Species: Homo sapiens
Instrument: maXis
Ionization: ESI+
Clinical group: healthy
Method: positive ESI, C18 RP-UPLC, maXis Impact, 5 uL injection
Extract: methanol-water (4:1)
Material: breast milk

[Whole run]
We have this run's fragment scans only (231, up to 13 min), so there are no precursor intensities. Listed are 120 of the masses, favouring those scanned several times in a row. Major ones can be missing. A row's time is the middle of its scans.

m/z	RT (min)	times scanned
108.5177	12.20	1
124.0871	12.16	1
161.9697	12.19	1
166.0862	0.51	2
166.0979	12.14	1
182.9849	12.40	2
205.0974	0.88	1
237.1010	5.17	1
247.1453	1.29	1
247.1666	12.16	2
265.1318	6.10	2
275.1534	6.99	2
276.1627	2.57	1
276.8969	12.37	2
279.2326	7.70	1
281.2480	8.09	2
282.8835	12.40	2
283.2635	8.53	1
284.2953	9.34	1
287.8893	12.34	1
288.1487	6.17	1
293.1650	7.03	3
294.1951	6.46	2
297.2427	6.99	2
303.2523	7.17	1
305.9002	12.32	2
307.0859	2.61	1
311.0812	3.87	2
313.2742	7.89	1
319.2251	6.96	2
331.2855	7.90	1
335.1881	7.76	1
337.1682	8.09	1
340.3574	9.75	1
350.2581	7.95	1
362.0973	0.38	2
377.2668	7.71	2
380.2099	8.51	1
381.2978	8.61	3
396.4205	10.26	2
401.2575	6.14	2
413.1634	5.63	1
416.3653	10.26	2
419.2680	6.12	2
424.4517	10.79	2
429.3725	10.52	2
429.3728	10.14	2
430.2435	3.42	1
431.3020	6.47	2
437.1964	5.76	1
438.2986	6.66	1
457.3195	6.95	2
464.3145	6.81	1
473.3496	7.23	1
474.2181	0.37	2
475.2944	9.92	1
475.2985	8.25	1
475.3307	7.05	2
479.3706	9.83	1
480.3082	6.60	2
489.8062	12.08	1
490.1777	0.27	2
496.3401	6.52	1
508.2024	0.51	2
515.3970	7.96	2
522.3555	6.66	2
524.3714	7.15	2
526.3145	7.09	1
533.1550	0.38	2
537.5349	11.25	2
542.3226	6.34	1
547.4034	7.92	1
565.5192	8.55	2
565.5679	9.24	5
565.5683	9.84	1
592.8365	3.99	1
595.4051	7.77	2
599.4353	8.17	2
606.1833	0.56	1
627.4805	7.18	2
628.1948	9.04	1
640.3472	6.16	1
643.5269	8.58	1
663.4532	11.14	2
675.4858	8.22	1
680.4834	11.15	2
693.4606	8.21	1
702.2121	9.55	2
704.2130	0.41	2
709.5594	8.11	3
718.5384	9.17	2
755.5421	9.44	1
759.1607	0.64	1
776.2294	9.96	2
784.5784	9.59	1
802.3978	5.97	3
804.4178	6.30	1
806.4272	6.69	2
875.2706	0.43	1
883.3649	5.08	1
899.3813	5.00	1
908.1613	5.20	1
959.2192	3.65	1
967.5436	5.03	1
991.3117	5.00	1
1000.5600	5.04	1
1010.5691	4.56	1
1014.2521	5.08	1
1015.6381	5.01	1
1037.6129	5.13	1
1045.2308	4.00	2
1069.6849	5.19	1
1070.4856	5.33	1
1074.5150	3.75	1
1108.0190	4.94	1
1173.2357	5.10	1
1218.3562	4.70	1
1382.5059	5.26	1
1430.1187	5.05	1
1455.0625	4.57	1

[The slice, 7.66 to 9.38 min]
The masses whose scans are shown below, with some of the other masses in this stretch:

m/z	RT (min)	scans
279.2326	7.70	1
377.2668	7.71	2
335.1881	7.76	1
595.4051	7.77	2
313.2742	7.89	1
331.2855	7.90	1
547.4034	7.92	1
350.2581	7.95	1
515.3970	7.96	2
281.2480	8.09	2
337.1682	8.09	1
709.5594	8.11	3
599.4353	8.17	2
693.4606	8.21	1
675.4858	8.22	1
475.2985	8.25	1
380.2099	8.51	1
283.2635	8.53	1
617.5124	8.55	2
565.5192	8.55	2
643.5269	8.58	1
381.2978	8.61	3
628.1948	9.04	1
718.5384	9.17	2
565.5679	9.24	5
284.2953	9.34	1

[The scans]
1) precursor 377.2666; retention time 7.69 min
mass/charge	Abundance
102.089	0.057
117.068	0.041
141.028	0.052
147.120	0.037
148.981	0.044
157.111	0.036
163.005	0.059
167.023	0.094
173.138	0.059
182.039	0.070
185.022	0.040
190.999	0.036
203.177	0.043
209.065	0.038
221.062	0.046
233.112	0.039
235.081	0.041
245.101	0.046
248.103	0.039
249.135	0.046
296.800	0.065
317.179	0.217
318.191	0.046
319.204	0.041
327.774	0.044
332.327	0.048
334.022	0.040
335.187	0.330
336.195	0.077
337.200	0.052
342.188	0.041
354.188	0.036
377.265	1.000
Composition C21H38NaO4+; not identified further. This ion alone may not settle the call.

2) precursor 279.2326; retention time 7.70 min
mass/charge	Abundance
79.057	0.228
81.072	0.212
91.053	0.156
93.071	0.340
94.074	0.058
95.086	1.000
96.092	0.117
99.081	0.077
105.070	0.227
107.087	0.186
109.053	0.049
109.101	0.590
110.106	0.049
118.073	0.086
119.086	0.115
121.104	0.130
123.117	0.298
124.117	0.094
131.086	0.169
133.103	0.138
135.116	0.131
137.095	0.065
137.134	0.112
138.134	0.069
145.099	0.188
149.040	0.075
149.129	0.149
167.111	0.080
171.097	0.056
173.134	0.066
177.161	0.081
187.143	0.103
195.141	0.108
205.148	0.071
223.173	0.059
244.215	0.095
Composition C18H31O2+; not identified further. A better scan would help confirm this.
Peak formulas, by exact mass: 93.071 C7H9+; 95.086 C7H11+; 99.081 C6H11O+; 105.070 C8H9+; 109.101 C8H13+; 119.086 C9H11+; 123.117 C9H15+; 131.086 C10H11+; 137.095 C9H13O+

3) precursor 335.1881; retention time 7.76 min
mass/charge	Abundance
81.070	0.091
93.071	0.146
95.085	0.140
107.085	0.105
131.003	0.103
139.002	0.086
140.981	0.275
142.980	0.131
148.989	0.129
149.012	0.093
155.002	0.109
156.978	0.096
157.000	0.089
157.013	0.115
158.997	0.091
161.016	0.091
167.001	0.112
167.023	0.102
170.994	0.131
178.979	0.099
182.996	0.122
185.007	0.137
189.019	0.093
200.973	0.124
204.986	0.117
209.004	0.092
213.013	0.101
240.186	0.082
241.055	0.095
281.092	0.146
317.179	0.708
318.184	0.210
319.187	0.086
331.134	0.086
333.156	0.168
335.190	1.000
Fragments with one fitting formula: 107.085 C8H11+, 95.085 C7H11+, 81.070 C6H9+. No confident formula. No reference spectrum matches.

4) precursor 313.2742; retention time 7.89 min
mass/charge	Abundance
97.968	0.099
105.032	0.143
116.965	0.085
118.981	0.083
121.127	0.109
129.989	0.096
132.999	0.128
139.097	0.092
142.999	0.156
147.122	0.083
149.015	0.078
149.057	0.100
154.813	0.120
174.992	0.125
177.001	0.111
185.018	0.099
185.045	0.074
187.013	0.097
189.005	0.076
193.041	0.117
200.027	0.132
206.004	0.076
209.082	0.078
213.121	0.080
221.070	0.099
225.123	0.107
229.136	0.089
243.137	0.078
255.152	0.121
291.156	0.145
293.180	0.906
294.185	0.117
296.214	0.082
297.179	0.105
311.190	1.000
Best ion formula, uncertain: C19H37O3+. This ion alone may not settle the call. Much of the strong signal is not assigned to this ion.

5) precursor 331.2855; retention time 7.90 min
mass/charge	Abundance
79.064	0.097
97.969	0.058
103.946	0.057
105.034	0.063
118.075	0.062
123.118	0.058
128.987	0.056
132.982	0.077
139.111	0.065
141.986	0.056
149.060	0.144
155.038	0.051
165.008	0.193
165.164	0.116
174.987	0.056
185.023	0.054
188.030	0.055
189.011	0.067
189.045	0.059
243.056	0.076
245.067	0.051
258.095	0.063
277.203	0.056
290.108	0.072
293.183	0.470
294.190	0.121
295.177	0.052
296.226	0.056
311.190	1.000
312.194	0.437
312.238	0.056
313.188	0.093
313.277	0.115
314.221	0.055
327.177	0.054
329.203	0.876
Composition C19H39O4+; not identified further. A better scan would help confirm this. Much of the strong signal is not assigned to this ion.

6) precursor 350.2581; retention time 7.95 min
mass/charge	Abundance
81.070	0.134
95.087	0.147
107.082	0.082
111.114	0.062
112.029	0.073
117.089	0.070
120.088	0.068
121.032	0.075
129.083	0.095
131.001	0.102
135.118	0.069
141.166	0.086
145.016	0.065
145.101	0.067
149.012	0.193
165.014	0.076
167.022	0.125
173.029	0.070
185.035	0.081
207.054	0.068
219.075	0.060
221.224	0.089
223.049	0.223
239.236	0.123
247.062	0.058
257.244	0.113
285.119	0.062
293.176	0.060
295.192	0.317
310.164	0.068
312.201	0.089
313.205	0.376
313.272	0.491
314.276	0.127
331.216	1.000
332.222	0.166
Fragments with one fitting formula: 145.101 C11H13+, 81.070 C6H9+. No confident formula. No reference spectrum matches.

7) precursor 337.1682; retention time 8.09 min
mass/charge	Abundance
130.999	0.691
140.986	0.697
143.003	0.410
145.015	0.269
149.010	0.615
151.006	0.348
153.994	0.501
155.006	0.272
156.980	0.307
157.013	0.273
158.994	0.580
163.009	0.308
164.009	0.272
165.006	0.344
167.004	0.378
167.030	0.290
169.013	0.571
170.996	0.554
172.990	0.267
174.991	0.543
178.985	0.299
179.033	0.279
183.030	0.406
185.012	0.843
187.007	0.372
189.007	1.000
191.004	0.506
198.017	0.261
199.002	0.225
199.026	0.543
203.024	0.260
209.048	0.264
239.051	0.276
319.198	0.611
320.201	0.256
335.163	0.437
Reads as metal adduct ion. A better scan would help confirm this.

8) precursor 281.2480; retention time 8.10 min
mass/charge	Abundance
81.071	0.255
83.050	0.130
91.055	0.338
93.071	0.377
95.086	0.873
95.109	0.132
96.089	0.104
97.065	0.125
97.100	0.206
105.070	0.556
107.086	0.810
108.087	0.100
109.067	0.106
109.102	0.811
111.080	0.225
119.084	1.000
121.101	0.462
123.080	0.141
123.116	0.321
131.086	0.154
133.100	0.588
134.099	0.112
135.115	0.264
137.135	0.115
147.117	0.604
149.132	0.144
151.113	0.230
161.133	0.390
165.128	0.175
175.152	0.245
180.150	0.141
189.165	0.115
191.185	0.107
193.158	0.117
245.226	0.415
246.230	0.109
Composition C18H33O2+; not identified further.
Peak formulas, by exact mass: 93.071 C7H9+; 95.086 C7H11+; 97.065 C6H9O+; 97.100 C7H13+; 105.070 C8H9+; 107.086 C8H11+; 109.102 C8H13+; 111.080 C7H11O+; 121.101 C9H13+; 123.080 C8H11O+; 123.116 C9H15+; 131.086 C10H11+; 147.117 C11H15+; 149.132 C11H17+; 151.113 C10H15O+; 193.158 C13H21O+ loss of C5H12O; 245.226 C18H29+ loss of 2 H2O

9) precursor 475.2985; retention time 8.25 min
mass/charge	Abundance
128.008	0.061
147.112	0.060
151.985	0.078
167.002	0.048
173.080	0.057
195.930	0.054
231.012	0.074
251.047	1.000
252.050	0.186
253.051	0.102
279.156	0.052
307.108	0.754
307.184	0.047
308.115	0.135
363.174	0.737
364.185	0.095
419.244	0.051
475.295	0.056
[M+H]+ of C28H43O4P; best candidate, uncertain: bis(2,4-ditert-butylphenyl) hydrogen phosphate, CC(C)(C)c1ccc(OP(=O)(O)Oc2ccc(C(C)(C)C)cc2C(C)(C)C)c(C(C)(C)C)c1. A better scan would help confirm this.
Candidates for C28H43O4P [M+H]+, with the chance of each: 53% bis(2,4-ditert-butylphenyl) hydrogen phosphate, CC(C)(C)c1ccc(OP(=O)(O)Oc2ccc(C(C)(C)C)cc2C(C)(C)C)c(C(C)(C)C)c1; 47% other
Peak formulas, by exact mass: 251.047 C12H12O4P+; 307.108 C16H20O4P+; 475.295 C28H44O4P+ precursor

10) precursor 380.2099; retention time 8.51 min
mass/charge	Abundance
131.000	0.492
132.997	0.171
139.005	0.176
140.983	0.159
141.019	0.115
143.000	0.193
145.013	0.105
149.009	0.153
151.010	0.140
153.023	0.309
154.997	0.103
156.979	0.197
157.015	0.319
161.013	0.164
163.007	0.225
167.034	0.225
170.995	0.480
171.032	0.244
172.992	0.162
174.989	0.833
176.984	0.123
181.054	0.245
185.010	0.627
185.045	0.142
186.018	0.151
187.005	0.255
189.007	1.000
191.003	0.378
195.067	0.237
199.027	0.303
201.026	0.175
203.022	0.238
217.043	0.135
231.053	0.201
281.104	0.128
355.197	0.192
Reads as metal adduct ion.

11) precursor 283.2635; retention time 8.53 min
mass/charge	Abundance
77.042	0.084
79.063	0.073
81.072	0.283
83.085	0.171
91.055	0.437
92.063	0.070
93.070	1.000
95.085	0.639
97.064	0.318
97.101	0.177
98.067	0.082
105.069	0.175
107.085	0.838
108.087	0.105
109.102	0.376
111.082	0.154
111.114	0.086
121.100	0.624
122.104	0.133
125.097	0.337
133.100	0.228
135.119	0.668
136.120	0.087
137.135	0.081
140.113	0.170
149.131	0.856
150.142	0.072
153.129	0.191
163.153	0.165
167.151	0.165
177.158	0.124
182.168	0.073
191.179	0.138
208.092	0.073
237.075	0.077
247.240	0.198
C18H35O2+; most likely C18H34O2 as [M+H]+. No structure assigned.
Peak formulas, by exact mass: 83.085 C6H11+; 93.070 C7H9+; 95.085 C7H11+; 97.064 C6H9O+; 97.101 C7H13+; 105.069 C8H9+; 107.085 C8H11+; 109.102 C8H13+; 121.100 C9H13+; 125.097 C8H13O+; 133.100 C10H13+

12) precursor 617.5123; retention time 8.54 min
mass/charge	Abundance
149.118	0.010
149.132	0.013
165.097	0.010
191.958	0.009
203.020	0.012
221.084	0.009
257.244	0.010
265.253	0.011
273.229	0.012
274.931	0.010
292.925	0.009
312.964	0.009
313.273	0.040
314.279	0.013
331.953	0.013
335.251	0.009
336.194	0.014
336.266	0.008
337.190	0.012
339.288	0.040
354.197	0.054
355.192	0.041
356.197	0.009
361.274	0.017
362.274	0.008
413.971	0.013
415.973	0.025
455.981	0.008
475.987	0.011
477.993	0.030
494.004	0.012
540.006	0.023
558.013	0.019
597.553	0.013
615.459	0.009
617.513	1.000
Composition C37H70NaO5+; not identified further. A better scan would help confirm this.

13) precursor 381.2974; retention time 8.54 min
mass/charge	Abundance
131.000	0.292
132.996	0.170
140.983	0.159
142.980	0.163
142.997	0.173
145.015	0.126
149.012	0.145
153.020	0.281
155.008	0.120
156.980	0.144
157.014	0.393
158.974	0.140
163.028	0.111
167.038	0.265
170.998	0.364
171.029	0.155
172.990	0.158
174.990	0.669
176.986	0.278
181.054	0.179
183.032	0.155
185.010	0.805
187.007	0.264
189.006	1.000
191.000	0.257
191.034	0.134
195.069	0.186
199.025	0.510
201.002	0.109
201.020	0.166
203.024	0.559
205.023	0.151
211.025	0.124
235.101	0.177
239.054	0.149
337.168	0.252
Fragments with one fitting formula: 171.029 C7H7O5+, 142.997 C5H3O5+. No confident formula. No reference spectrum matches.

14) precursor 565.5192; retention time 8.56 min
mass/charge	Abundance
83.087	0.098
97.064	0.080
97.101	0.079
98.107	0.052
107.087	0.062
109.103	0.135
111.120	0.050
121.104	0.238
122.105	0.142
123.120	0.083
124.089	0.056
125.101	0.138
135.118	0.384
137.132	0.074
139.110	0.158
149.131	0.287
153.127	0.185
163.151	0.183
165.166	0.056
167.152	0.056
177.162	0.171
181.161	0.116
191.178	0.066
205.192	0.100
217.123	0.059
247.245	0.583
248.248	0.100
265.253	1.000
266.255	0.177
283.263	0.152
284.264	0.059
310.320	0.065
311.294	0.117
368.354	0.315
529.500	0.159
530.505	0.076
Composition C36H69O4+; not identified further. A better scan would help confirm this.

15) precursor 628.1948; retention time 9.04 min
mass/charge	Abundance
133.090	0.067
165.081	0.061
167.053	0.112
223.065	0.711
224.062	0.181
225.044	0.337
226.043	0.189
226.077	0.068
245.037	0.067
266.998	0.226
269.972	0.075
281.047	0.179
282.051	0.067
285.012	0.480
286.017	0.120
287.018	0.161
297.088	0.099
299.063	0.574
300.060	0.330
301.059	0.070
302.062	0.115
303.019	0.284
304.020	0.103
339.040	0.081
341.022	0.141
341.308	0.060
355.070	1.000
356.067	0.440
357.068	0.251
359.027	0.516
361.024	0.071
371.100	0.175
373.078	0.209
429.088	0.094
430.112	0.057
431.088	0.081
Reads as siloxane background ion.

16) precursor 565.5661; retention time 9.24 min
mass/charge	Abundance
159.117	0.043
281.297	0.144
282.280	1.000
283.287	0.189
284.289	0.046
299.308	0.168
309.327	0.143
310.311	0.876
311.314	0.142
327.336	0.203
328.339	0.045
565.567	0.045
[M+H]+ of C36H72N2O2; probably N-[2-(hexadecanoylamino)ethyl]octadecanamide, CCCCCCCCCCCCCCCCCC(=O)NCCNC(=O)CCCCCCCCCCCCCCC or a near isomer.
Peak formulas, by exact mass: 159.117 C12H15+; 282.280 C18H36NO+; 309.327 C20H41N2+; 310.311 C20H40NO+; 327.336 C20H43N2O+; 565.567 C36H73N2O2+ precursor

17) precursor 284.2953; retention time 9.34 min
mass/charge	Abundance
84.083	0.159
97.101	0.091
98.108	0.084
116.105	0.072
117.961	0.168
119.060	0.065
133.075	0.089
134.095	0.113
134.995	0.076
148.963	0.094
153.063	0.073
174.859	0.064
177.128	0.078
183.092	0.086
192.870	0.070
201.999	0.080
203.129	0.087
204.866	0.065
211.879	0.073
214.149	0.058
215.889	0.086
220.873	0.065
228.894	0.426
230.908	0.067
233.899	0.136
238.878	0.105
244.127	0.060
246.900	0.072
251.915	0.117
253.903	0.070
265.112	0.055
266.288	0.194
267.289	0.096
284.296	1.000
Best ion formula, uncertain: C18H38NO+.

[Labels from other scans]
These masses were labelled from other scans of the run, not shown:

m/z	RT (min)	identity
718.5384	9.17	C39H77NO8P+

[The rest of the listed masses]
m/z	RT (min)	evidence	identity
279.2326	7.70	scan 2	probably C18H31O2+
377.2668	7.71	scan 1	probably C21H38NaO4+
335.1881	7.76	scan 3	no label
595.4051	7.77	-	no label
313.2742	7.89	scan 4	tentatively C19H37O3+ (the spectrum may be mixed)
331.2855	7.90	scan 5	probably C19H39O4+ (the spectrum may be mixed)
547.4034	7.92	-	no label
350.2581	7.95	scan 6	no label
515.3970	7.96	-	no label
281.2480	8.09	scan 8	C18H33O2+
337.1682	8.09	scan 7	probably a metal adduct ion
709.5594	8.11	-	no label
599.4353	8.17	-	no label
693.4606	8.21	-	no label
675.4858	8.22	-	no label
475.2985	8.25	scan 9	tentatively bis(2,4-ditert-butylphenyl) hydrogen phosphate, C28H43O4P [M+H]+, usually a lab contaminant
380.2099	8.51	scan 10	probably a metal adduct ion
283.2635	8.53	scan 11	probably C18H34O2 [M+H]+
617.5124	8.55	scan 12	probably C37H70NaO5+
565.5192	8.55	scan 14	probably C36H69O4+
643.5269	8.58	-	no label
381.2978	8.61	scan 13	no label
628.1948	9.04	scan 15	probably a siloxane background ion
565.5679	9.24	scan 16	likely N-[2-(hexadecanoylamino)ethyl]octadecanamide or an isomer, C36H72N2O2 [M+H]+, usually a lab contaminant
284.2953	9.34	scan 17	tentatively C18H38NO+